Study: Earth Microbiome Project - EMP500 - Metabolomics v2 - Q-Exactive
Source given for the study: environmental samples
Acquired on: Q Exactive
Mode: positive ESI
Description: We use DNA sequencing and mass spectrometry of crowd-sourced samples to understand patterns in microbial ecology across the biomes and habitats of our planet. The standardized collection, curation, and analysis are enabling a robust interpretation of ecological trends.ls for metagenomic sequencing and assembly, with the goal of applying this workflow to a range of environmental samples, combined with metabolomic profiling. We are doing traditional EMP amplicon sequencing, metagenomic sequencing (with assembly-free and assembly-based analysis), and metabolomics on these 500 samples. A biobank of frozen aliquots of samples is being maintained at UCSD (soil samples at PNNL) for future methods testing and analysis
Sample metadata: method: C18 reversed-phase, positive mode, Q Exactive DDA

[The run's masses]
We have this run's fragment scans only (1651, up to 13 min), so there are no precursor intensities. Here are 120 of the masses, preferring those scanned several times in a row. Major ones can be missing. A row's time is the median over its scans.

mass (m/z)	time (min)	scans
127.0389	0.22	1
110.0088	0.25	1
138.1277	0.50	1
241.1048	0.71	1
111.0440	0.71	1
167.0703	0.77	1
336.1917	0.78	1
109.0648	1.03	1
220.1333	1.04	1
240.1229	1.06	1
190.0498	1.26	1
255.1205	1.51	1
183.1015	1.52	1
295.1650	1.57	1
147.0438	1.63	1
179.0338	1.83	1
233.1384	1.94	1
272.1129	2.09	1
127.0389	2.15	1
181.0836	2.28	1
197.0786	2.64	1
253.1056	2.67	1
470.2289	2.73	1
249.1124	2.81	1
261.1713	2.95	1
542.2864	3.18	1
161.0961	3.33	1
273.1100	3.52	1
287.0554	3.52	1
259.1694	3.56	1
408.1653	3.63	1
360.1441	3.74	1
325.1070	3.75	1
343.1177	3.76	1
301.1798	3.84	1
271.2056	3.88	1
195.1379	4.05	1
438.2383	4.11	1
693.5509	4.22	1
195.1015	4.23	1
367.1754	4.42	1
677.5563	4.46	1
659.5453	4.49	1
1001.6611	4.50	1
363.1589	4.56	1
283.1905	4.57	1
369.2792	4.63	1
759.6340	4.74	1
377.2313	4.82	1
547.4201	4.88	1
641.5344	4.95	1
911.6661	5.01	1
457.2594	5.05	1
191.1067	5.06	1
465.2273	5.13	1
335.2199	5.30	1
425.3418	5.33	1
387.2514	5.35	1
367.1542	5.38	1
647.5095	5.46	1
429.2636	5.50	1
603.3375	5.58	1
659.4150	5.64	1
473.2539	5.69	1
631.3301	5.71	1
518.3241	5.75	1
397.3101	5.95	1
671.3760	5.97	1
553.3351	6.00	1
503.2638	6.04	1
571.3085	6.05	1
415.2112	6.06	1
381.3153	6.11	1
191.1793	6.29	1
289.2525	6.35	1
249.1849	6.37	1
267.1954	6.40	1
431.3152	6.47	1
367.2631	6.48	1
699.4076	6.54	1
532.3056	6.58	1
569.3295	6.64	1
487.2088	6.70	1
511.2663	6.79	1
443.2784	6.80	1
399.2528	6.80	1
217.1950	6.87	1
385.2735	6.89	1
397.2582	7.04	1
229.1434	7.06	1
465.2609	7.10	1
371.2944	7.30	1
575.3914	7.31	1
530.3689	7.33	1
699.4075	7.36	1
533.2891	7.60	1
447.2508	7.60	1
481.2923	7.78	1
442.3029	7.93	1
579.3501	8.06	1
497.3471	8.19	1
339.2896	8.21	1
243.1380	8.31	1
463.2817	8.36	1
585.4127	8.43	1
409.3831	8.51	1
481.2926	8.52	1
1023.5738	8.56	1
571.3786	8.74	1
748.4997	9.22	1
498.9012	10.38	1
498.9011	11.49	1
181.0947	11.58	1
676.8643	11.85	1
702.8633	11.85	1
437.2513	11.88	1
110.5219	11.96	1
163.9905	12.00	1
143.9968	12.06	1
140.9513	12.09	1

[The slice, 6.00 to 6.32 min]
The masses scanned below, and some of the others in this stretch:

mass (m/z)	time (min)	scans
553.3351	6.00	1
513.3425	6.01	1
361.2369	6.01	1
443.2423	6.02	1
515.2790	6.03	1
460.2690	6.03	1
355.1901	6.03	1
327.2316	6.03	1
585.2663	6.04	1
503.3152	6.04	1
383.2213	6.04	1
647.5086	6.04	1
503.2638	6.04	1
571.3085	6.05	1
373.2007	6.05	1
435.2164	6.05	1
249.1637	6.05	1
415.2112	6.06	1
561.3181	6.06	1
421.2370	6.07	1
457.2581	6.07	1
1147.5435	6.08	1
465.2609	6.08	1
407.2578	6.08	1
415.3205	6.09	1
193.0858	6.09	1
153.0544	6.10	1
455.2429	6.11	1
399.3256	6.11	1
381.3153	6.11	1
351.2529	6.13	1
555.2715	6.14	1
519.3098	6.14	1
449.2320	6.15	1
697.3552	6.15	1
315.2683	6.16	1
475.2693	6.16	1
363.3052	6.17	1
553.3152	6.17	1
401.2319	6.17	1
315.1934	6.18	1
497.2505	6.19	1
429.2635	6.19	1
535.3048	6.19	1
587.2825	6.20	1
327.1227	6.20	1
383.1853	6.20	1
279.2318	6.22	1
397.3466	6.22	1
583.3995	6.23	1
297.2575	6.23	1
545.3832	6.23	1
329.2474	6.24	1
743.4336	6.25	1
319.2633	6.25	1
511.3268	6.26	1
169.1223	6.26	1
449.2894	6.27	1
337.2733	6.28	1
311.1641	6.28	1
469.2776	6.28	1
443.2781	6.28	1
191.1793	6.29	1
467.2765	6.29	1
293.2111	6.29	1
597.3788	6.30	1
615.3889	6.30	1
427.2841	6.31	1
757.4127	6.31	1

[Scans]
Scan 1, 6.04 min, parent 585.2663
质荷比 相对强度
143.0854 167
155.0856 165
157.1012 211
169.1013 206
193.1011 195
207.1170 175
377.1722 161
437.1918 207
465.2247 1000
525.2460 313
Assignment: [M+Na]+ of C30H42O10; a weak lead is C=CC(C)=CCC1(C)C(C)C(OC(=O)CCC)C(O)C23C(=CC(OC(C)=O)CC12)C(OC(C)=O)OC3OC(C)=O or something close to it.
Peak assignments:
  m/z 143.0854 C11H11+
  m/z 155.0856 C12H11+
  m/z 157.1012 C12H13+
  m/z 169.1013 C13H13+
  m/z 193.1011 C15H13+
  m/z 207.1170 C16H15+
  m/z 377.1722 C22H26NaO4+
  m/z 465.2247 C26H34NaO6+ (loss of C4H8O4)
  m/z 525.2460 C28H38NaO8+ (loss of C2H4O2)

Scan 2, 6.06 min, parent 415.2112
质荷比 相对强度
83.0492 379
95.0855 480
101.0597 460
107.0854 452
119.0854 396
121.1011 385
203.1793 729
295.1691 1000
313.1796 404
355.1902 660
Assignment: Ion formula C24H31O6+; adduct and structure open.
Peak assignments:
  m/z 83.0492 C5H7O+
  m/z 95.0855 C7H11+
  m/z 101.0597 C5H9O2+
  m/z 107.0854 C8H11+
  m/z 119.0854 C9H11+
  m/z 203.1793 C15H23+
  m/z 295.1691 C20H23O2+ (loss of C4H8O4)
  m/z 313.1796 C20H25O3+ (loss of C4H6O3)
  m/z 355.1902 C22H27O4+ (loss of C2H4O2)

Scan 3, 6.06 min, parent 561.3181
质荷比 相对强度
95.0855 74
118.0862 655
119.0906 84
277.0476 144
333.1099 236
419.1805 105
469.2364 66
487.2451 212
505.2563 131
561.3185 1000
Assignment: Mass differences fit C4H8 to 505.2563. Low-mass fragments fit 118.0862 C5H12NO2+, 95.0855 C7H11+. No formula scored well. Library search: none.

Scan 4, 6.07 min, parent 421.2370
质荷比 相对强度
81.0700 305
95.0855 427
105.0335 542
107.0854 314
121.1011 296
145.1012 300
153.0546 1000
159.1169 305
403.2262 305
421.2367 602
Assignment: Ion formula C27H33O4+; adduct and structure open.
Peak assignments:
  m/z 81.0700 C6H9+
  m/z 95.0855 C7H11+
  m/z 105.0335 C7H5O+
  m/z 107.0854 C8H11+
  m/z 153.0546 C8H9O3+
  m/z 403.2262 C27H31O3+ (loss of H2O)
  m/z 421.2367 C27H33O4+ precursor

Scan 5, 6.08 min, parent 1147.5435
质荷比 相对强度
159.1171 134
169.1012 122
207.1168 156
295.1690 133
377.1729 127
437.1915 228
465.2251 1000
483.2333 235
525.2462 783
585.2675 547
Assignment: Appears at about the same time as scan 1, and the two masses fit one molecule, C30H42O10, as [M+Na]+ there and [2M+Na]+ here. That would make the ion C60H84NaO20+.
Peak assignments:
  m/z 169.1012 C13H13+
  m/z 207.1168 C16H15+
  m/z 295.1690 C20H23O2+
  m/z 377.1729 C22H26NaO4+
  m/z 465.2251 C26H34NaO6+
  m/z 483.2333 C35H31O2+

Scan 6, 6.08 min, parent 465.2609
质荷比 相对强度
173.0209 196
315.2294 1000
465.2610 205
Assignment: Tentative composition C27H38NaO5+.
Peak assignments:
  m/z 173.0209 C8H6NaO3+
  m/z 315.2294 C19H32NaO2+ (loss of C8H6O3)
  m/z 465.2610 C27H38NaO5+ precursor

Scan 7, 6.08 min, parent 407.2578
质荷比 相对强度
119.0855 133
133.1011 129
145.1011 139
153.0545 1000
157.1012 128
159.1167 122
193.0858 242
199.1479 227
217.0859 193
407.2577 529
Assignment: Tentative composition C27H35O3+.
Peak assignments:
  m/z 119.0855 C9H11+
  m/z 153.0545 C8H9O3+
  m/z 157.1012 C12H13+
  m/z 193.0858 C11H13O3+
  m/z 199.1479 C15H19+
  m/z 217.0859 C13H13O3+ (loss of C14H22)
  m/z 407.2577 C27H35O3+ precursor

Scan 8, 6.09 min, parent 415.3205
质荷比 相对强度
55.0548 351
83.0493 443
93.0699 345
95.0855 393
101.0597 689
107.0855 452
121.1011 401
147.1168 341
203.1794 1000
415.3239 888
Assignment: Formula candidates: C27H43O3+, score 0.90. If C27H43O3+: fragment formulas: 203.1794 C15H23+, 147.1168 C11H15+, 107.0855 C8H11+, 101.0597 C5H9O2+, 95.0855 C7H11+, 93.0699 C7H9+, 83.0493 C5H7O+, 55.0548 C4H7+. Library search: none.

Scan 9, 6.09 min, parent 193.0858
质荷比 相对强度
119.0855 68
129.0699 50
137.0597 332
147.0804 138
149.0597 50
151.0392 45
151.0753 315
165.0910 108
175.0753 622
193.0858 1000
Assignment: Ion formula C11H13O3+; adduct and structure open.
Peak assignments:
  m/z 119.0855 C9H11+ (loss of C2H2O3)
  m/z 129.0699 C10H9+ (loss of CH2O2 + H2O)
  m/z 137.0597 C8H9O2+ (loss of C3H4O)
  m/z 147.0804 C10H11O+ (loss of CH2O2)
  m/z 149.0597 C9H9O2+ (loss of C2H4O)
  m/z 151.0392 C8H7O3+ (loss of C3H6)
  m/z 151.0753 C9H11O2+ (loss of C2H2O)
  m/z 165.0910 C10H13O2+ (loss of CO)
  m/z 175.0753 C11H11O2+ (loss of H2O)
  m/z 193.0858 C11H13O3+ precursor

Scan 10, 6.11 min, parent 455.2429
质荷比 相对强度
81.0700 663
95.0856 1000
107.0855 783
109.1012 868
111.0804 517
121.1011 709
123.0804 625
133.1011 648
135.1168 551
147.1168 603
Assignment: Tentative composition C27H35O6+. This ion alone may not settle the call.
Peak assignments:
  m/z 81.0700 C6H9+
  m/z 95.0856 C7H11+
  m/z 107.0855 C8H11+
  m/z 109.1012 C8H13+
  m/z 111.0804 C7H11O+
  m/z 123.0804 C8H11O+
  m/z 147.1168 C11H15+

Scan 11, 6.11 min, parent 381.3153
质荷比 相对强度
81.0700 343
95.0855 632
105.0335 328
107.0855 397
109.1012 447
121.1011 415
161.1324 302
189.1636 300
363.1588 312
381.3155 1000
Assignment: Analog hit: 24-oxocholesterol (LMST01010133) | CC(C)C(=O)CCC(C)C1CCC2C3CC=C4CC(O)CCC4(C)C3CCC12C | [M+H-H2O]+ | delta -2.0157 | -H2. That gives C27H41O+. The formula is firmer than the structure.
Peak assignments:
  m/z 81.0700 C6H9+
  m/z 95.0855 C7H11+
  m/z 107.0855 C8H11+
  m/z 109.1012 C8H13+
  m/z 161.1324 C12H17+
  m/z 189.1636 C14H21+ (loss of C13H20O)
  m/z 381.3155 C27H41O+ precursor

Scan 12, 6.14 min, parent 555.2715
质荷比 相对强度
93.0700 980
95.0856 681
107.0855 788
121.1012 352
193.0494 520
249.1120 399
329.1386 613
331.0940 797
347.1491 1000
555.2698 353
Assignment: Low-mass fragments fit 107.0855 C8H11+, 95.0856 C7H11+, 93.0700 C7H9+. Formula candidates: C28H44O9P+, score 0.42. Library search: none.

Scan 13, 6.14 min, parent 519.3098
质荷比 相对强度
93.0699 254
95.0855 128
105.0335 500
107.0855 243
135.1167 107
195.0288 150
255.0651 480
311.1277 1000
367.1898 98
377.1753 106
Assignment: C33H43O5+; most likely C33H42O5 as [M+H]+. No structure assigned.
Peak assignments:
  m/z 93.0699 C7H9+
  m/z 95.0855 C7H11+
  m/z 105.0335 C7H5O+
  m/z 107.0855 C8H11+
  m/z 195.0288 C9H7O5+
  m/z 255.0651 C15H11O4+
  m/z 311.1277 C19H19O4+
  m/z 367.1898 C23H27O4+ (loss of C10H16O)
  m/z 377.1753 C24H25O4+ (loss of C9H18O)

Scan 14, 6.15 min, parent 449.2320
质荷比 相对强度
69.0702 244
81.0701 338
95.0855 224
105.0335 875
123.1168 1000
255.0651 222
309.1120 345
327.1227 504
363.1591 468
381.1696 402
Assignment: Tentative composition C28H33O5+.
Peak assignments:
  m/z 69.0702 C5H9+
  m/z 81.0701 C6H9+
  m/z 95.0855 C7H11+
  m/z 105.0335 C7H5O+
  m/z 123.1168 C9H15+
  m/z 255.0651 C15H11O4+ (loss of C13H22O)
  m/z 309.1120 C19H17O4+ (loss of C9H16O)
  m/z 327.1227 C19H19O5+ (loss of C9H14)
  m/z 363.1591 C23H23O4+ (loss of C5H10O)
  m/z 381.1696 C23H25O5+ (loss of C5H8)

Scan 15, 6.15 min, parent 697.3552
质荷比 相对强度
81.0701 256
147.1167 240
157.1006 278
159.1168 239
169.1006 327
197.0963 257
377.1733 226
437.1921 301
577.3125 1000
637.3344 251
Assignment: Mass differences fit C2H4O2 to 637.3344. Low-mass fragments fit 147.1167 C11H15+, 81.0701 C6H9+. No formula scored well. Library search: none.

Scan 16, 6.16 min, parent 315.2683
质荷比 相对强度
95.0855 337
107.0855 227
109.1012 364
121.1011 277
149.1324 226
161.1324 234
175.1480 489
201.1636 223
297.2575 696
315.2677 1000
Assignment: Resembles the [M+H-H2O]+ spectrum of Androsterone (CC12CCC3C(CCC4CC(O)CCC43C)C1CCC2=O, m/z 273.2213); the precursor differs by +C3H6. Ion formula C22H35O+. Treat the relationship as a lead only.
Peak assignments:
  m/z 95.0855 C7H11+
  m/z 107.0855 C8H11+
  m/z 109.1012 C8H13+
  m/z 149.1324 C11H17+ (loss of C11H18O)
  m/z 161.1324 C12H17+ (loss of C10H18O)
  m/z 175.1480 C13H19+ (loss of C9H16O)
  m/z 201.1636 C15H21+ (loss of C7H14O)
  m/z 297.2575 C22H33+ (loss of H2O)
  m/z 315.2677 C22H35O+ precursor

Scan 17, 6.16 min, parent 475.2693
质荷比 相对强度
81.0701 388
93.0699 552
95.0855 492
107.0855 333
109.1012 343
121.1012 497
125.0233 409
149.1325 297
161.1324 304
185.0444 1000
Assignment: Ion formula C27H39O7+; adduct and structure open.
Peak assignments:
  m/z 81.0701 C6H9+
  m/z 93.0699 C7H9+
  m/z 95.0855 C7H11+
  m/z 107.0855 C8H11+
  m/z 109.1012 C8H13+
  m/z 125.0233 C6H5O3+
  m/z 149.1325 C11H17+
  m/z 161.1324 C12H17+
  m/z 185.0444 C8H9O5+

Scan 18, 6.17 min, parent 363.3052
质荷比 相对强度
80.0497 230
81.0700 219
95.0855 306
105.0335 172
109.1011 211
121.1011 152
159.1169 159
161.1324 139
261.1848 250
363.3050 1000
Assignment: Low-mass fragments fit 161.1324 C12H17+, 109.1011 C8H13+, 95.0855 C7H11+, 81.0700 C6H9+, 80.0497 C5H6N+. No formula scored well. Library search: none.

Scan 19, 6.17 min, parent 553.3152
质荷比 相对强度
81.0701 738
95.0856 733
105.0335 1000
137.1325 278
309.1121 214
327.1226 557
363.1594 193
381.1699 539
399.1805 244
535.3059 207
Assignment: C33H45O7+; most likely C33H44O7 as [M+H]+. No structure assigned.
Structure candidates for C33H44O7 [M+H]+, most likely first:
  9% CC(C)=CCC1CC2(CC(O)C(C)(C)O)C(=O)C3=C(OC(C)(C)C(O)C3)C(C(=O)c3ccccc3)(C2=O)C1(C)C
  7% CC(C)=CCC1CC23CC(C(C)(C)O)OC2=C(CC(O)C(C)(C)O)C(=O)C(C(=O)c2ccccc2)(C3=O)C1(C)C (in silico)
  84% other
Peak assignments:
  m/z 81.0701 C6H9+
  m/z 95.0856 C7H11+
  m/z 105.0335 C7H5O+
  m/z 137.1325 C10H17+
  m/z 309.1121 C19H17O4+
  m/z 327.1226 C19H19O5+
  m/z 363.1594 C23H23O4+ (loss of C10H22O3)
  m/z 381.1699 C23H25O5+ (loss of C10H20O2)
  m/z 399.1805 C23H27O6+ (loss of C10H18O)
  m/z 535.3059 C33H43O6+ (loss of H2O)

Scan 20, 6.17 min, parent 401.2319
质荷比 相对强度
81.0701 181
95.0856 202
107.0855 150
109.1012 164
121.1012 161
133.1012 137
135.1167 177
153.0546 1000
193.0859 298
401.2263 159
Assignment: Ion formula C24H33O5+; adduct and structure open.
Peak assignments:
  m/z 81.0701 C6H9+
  m/z 95.0856 C7H11+
  m/z 107.0855 C8H11+
  m/z 109.1012 C8H13+
  m/z 153.0546 C8H9O3+
  m/z 193.0859 C11H13O3+

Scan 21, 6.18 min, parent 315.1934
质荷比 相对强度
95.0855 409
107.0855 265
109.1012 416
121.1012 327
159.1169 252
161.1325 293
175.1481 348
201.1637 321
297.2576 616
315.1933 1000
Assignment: Low-mass fragments fit 161.1325 C12H17+, 109.1012 C8H13+, 107.0855 C8H11+, 95.0855 C7H11+. No formula scored well. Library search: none.

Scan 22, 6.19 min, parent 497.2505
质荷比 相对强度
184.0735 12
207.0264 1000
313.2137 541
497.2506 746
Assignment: Tentative composition C27H38NaO7+.
Peak assignments:
  m/z 207.0264 C8H8NaO5+
  m/z 313.2137 C19H30NaO2+ (loss of C8H8O5)
  m/z 497.2506 C27H38NaO7+ precursor

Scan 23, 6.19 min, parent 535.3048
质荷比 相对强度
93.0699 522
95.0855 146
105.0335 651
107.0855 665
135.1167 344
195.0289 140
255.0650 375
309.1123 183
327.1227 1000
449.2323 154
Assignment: Elutes with scan 19, and together they fit one molecule, C33H44O7, as [M+H]+ there and [M+H-H2O]+ here. The ion is then C33H43O6+.
Peak assignments:
  m/z 93.0699 C7H9+
  m/z 95.0855 C7H11+
  m/z 105.0335 C7H5O+
  m/z 107.0855 C8H11+
  m/z 195.0289 C9H7O5+
  m/z 255.0650 C15H11O4+
  m/z 309.1123 C19H17O4+
  m/z 327.1227 C19H19O5+
  m/z 449.2323 C28H33O5+ (loss of C5H10O)

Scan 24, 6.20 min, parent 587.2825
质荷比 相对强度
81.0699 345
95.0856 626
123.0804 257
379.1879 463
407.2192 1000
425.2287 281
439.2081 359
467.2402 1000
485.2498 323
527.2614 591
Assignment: Tentative composition C30H44NaO10+.
Peak assignments:
  m/z 81.0699 C6H9+
  m/z 95.0856 C7H11+
  m/z 123.0804 C8H11O+
  m/z 379.1879 C22H28NaO4+
  m/z 407.2192 C24H32NaO4+ (loss of C6H12O6)
  m/z 425.2287 C24H34NaO5+ (loss of C6H10O5)
  m/z 439.2081 C24H32NaO6+ (loss of C6H12O4)
  m/z 467.2402 C26H36NaO6+ (loss of C4H8O4)
  m/z 485.2498 C26H38NaO7+ (loss of C4H6O3)
  m/z 527.2614 C28H40NaO8+ (loss of C2H4O2)

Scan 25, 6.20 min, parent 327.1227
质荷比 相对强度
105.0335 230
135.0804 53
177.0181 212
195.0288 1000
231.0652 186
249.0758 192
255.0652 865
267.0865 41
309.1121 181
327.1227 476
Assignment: Ion formula C19H19O5+; adduct and structure open. May be an in-source fragment.
Peak assignments:
  m/z 105.0335 C7H5O+
  m/z 135.0804 C9H11O+ (loss of C10H8O4)
  m/z 177.0181 C9H5O4+ (loss of C10H14O)
  m/z 195.0288 C9H7O5+ (loss of C10H12)
  m/z 231.0652 C13H11O4+ (loss of C6H8O)
  m/z 249.0758 C13H13O5+ (loss of C6H6)
  m/z 255.0652 C15H11O4+ (loss of C4H8O)
  m/z 309.1121 C19H17O4+ (loss of H2O)
  m/z 327.1227 C19H19O5+ precursor

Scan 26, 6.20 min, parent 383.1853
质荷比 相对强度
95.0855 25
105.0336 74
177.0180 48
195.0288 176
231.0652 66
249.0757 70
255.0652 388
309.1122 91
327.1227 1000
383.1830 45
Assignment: Ion formula C23H27O5+; adduct and structure open.
Peak assignments:
  m/z 105.0336 C7H5O+
  m/z 177.0180 C9H5O4+
  m/z 195.0288 C9H7O5+ (loss of C14H20)
  m/z 231.0652 C13H11O4+ (loss of C10H16O)
  m/z 249.0757 C13H13O5+ (loss of C10H14)
  m/z 255.0652 C15H11O4+ (loss of C8H16O)
  m/z 309.1122 C19H17O4+ (loss of C4H10O)
  m/z 327.1227 C19H19O5+ (loss of C4H8)
  m/z 383.1830 C23H27O5+ precursor

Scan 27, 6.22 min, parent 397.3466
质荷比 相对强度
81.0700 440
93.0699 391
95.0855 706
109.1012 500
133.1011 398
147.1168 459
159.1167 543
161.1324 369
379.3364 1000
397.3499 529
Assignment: [M+H]+ of C28H44O. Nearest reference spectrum Ergosterol, C1CC(C(C)C=CC(C)C(C)C)C2(C)CCC3C(=CC=C4CC(O)CCC43C)C12; the fit is partial, so an isomer is as likely. Ambiguous: ergocalciferol (C=C1CCC(O)CC1=CC=C1CCCC2(C)C1CCC2C(C)C=CC(C)C(C)C) fits too.
Peak assignments:
  m/z 81.0700 C6H9+
  m/z 93.0699 C7H9+
  m/z 95.0855 C7H11+
  m/z 109.1012 C8H13+
  m/z 147.1168 C11H15+
  m/z 161.1324 C12H17+
  m/z 379.3364 C28H43+ (loss of H2O)
  m/z 397.3499 C28H45O+ precursor

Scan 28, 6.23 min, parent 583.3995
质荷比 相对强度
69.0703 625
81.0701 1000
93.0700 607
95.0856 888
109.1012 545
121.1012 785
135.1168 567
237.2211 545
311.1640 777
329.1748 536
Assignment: C36H55O6+; most likely C36H54O6 as [M+H]+. No structure assigned.
Peak assignments:
  m/z 69.0703 C5H9+
  m/z 81.0701 C6H9+
  m/z 93.0700 C7H9+
  m/z 95.0856 C7H11+
  m/z 109.1012 C8H13+
  m/z 237.2211 C16H29O+
  m/z 311.1640 C20H23O3+
  m/z 329.1748 C20H25O4+

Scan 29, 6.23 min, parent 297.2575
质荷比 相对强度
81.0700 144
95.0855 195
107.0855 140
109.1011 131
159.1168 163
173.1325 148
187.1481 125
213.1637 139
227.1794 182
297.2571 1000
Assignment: Ion formula C22H33+; adduct and structure open.
Peak assignments:
  m/z 81.0700 C6H9+
  m/z 95.0855 C7H11+
  m/z 107.0855 C8H11+ (loss of C14H22)
  m/z 109.1011 C8H13+ (loss of C14H20)
  m/z 173.1325 C13H17+ (loss of C9H16)
  m/z 187.1481 C14H19+ (loss of C8H14)
  m/z 213.1637 C16H21+ (loss of C6H12)
  m/z 227.1794 C17H23+ (loss of C5H10)
  m/z 297.2571 C22H33+ precursor

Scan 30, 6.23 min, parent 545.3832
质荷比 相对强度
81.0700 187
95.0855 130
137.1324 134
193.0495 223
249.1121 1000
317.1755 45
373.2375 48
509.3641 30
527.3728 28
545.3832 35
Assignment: Ion formula C33H53O6+; adduct and structure open.
Peak assignments:
  m/z 81.0700 C6H9+
  m/z 95.0855 C7H11+
  m/z 137.1324 C10H17+
  m/z 193.0495 C10H9O4+
  m/z 249.1121 C14H17O4+
  m/z 317.1755 C19H25O4+
  m/z 373.2375 C23H33O4+ (loss of C10H20O2)
  m/z 545.3832 C33H53O6+ precursor

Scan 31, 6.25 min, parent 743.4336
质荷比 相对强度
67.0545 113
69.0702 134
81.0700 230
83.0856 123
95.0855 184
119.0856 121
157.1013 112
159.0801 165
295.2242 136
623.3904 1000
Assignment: Low-mass fragments fit 157.1013 C12H13+, 119.0856 C9H11+, 95.0855 C7H11+, 83.0856 C6H11+, 81.0700 C6H9+, 69.0702 C5H9+, 67.0545 C5H7+. Formula candidates: C40H64NaO11+, score 0.30. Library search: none.

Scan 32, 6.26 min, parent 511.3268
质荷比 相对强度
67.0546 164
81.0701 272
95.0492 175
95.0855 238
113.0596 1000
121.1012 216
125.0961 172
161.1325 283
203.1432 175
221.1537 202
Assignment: Ion formula C28H47O8+; adduct and structure open.
Peak assignments:
  m/z 67.0546 C5H7+
  m/z 81.0701 C6H9+
  m/z 95.0492 C6H7O+
  m/z 95.0855 C7H11+
  m/z 113.0596 C6H9O2+
  m/z 125.0961 C8H13O+
  m/z 161.1325 C12H17+
  m/z 203.1432 C14H19O+
  m/z 221.1537 C14H21O2+

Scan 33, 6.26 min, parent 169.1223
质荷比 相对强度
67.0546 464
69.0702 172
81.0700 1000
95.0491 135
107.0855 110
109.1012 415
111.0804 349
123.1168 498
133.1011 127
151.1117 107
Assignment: Ion formula C10H17O2+; adduct and structure open. This scan alone may not settle the call.
Peak assignments:
  m/z 67.0546 C5H7+ (loss of C5H10O2)
  m/z 69.0702 C5H9+ (loss of C5H8O2)
  m/z 81.0700 C6H9+ (loss of C4H8O2)
  m/z 95.0491 C6H7O+ (loss of C4H10O)
  m/z 107.0855 C8H11+ (loss of C2H6O2)
  m/z 109.1012 C8H13+ (loss of C2H4O2)
  m/z 111.0804 C7H11O+ (loss of C3H6O)
  m/z 123.1168 C9H15+ (loss of CH2O2)
  m/z 151.1117 C10H15O+ (loss of H2O)

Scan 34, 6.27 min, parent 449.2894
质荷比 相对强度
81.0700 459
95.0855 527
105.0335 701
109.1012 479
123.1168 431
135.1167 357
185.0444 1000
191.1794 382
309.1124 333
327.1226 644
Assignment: Tentative composition C26H41O6+.
Peak assignments:
  m/z 81.0700 C6H9+
  m/z 95.0855 C7H11+
  m/z 105.0335 C7H5O+
  m/z 109.1012 C8H13+
  m/z 123.1168 C9H15+
  m/z 185.0444 C8H9O5+
  m/z 191.1794 C14H23+

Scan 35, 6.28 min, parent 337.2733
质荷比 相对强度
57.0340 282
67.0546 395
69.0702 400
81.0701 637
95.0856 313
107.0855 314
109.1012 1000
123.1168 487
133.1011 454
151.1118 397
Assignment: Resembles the [M+H-H2O]+ spectrum of MG 18:1 (m/z 339.2894); the precursor differs by -H2. That gives C21H37O3+. The formula is firmer than the structure.
Peak assignments:
  m/z 57.0340 C3H5O+
  m/z 67.0546 C5H7+
  m/z 69.0702 C5H9+
  m/z 81.0701 C6H9+
  m/z 95.0856 C7H11+
  m/z 107.0855 C8H11+
  m/z 109.1012 C8H13+
  m/z 123.1168 C9H15+
  m/z 151.1118 C10H15O+ (loss of C11H22O2)

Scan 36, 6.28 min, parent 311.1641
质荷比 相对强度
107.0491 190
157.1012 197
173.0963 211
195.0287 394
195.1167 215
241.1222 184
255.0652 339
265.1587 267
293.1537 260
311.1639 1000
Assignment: Ion formula C20H23O3+; adduct and structure open.
Structure candidates for C20H24O4 [M+H-H2O]+, most likely first:
  7% CC(C)C12CC3=C(C(=O)C1O2)C1(C)CCC2=C(COC2=O)C1CC3
  5% C=C(C)C1CCC23OC2C(CC(C)=Cc2cc(C)c(o2)C1)OC3=O
  5% CC(C)C12CC34OC3CC3C5=C(CCC3(C)C4=CC1O2)C(=O)OC5
  83% other
Peak assignments:
  m/z 107.0491 C7H7O+
  m/z 157.1012 C12H13+ (loss of C8H10O3)
  m/z 173.0963 C12H13O+ (loss of C8H10O2)
  m/z 195.1167 C15H15+ (loss of C5H8O3)
  m/z 241.1222 C16H17O2+ (loss of C4H6O)
  m/z 265.1587 C19H21O+ (loss of CH2O2)
  m/z 293.1537 C20H21O2+ (loss of H2O)
  m/z 311.1639 C20H23O3+ precursor

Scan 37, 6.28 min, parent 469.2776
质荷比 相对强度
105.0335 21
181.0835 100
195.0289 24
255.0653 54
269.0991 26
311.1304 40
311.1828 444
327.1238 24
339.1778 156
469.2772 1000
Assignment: Formula candidates: C23H42NaO8+, score 0.17. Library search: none.

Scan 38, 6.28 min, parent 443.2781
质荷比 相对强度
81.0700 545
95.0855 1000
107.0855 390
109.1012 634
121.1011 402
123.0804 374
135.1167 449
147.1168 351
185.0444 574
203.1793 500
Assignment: C25H40NaO5+; most likely C25H40O5 as [M+Na]+. No structure assigned.
Peak assignments:
  m/z 81.0700 C6H9+
  m/z 95.0855 C7H11+
  m/z 107.0855 C8H11+
  m/z 109.1012 C8H13+
  m/z 123.0804 C8H11O+
  m/z 147.1168 C11H15+
  m/z 185.0444 C8H9O5+
  m/z 203.1793 C15H23+

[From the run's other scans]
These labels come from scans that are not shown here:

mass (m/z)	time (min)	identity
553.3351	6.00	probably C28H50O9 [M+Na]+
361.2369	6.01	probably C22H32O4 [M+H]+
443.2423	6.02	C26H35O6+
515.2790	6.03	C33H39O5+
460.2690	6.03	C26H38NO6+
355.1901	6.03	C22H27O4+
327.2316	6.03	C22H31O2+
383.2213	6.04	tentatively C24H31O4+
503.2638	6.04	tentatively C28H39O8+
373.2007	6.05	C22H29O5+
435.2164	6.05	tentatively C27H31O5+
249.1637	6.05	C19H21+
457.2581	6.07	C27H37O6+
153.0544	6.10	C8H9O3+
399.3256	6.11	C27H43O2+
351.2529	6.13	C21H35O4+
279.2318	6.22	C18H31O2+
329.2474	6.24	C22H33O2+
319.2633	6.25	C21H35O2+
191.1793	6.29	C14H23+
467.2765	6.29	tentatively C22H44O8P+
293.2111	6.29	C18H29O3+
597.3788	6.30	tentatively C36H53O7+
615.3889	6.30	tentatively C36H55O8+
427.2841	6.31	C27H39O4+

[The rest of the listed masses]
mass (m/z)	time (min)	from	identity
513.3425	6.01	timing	probably [M+H-H2O]+ of the molecule that gives 553.3351 (C28H50O9)
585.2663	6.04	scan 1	tentatively C=CC(C)=CCC1(C)C(C)C(OC(=O)CCC)C(O)C23C(=CC(OC(C)=O)CC12)C(OC(C)=O)OC3OC(C)=O or an isomer, C30H42O10 [M+Na]+
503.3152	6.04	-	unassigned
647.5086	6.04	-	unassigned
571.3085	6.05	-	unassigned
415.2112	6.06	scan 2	C24H31O6+
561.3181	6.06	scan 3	unassigned
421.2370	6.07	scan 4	C27H33O4+
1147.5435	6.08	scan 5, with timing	probably [2M+Na]+ of the molecule that gives 585.2663 (C30H42O10)
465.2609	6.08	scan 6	tentatively C27H38NaO5+
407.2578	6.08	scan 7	tentatively C27H35O3+
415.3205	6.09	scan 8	unassigned
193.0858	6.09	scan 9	C11H13O3+
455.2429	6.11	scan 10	tentatively C27H35O6+
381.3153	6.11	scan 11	C27H41O+
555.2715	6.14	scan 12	unassigned
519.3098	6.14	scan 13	probably C33H42O5 [M+H]+
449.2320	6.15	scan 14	tentatively C28H33O5+
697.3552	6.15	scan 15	unassigned
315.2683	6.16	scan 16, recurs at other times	C22H35O+ (perhaps background, or a peak's tail)
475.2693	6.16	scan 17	C27H39O7+
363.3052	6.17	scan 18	unassigned
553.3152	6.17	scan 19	probably C33H44O7 [M+H]+
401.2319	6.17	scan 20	C24H33O5+
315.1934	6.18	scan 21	unassigned
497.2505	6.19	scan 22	tentatively C27H38NaO7+
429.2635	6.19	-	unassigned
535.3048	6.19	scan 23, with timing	probably [M+H-H2O]+ of the molecule that gives 553.3152 (C33H44O7)
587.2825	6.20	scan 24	tentatively C30H44NaO10+
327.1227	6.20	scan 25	C19H19O5+
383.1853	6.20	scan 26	C23H27O5+
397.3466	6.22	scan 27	tentatively Ergosterol or an isomer, C28H44O [M+H]+
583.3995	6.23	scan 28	probably C36H54O6 [M+H]+
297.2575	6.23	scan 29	C22H33+
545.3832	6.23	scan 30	C33H53O6+
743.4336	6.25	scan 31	unassigned
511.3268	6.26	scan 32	C28H47O8+
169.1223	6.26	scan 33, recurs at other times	probably C10H17O2+ (perhaps background, or a peak's tail)
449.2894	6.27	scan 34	tentatively C26H41O6+
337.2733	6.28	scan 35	C21H37O3+
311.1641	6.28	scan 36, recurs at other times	C20H23O3+ (perhaps background, or a peak's tail)
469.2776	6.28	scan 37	unassigned
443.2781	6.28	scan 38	probably C25H40O5 [M+Na]+
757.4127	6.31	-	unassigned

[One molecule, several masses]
- At 6.00 min, 2 masses probably come from one molecule, C28H50O9: 553.3351 [M+Na]+ and 513.3425 [M+H-H2O]+.
- At 6.04 min, 2 masses probably come from one molecule, tentatively C=CC(C)=CCC1(C)C(C)C(OC(=O)CCC)C(O)C23C(=CC(OC(C)=O)CC12)C(OC(C)=O)OC3OC(C)=O or an isomer (C30H42O10): 585.2663 [M+Na]+ and 1147.5435 [2M+Na]+.
- At 6.17 min, 2 masses probably come from one molecule, C33H44O7: 553.3152 [M+H]+ and 535.3048 [M+H-H2O]+.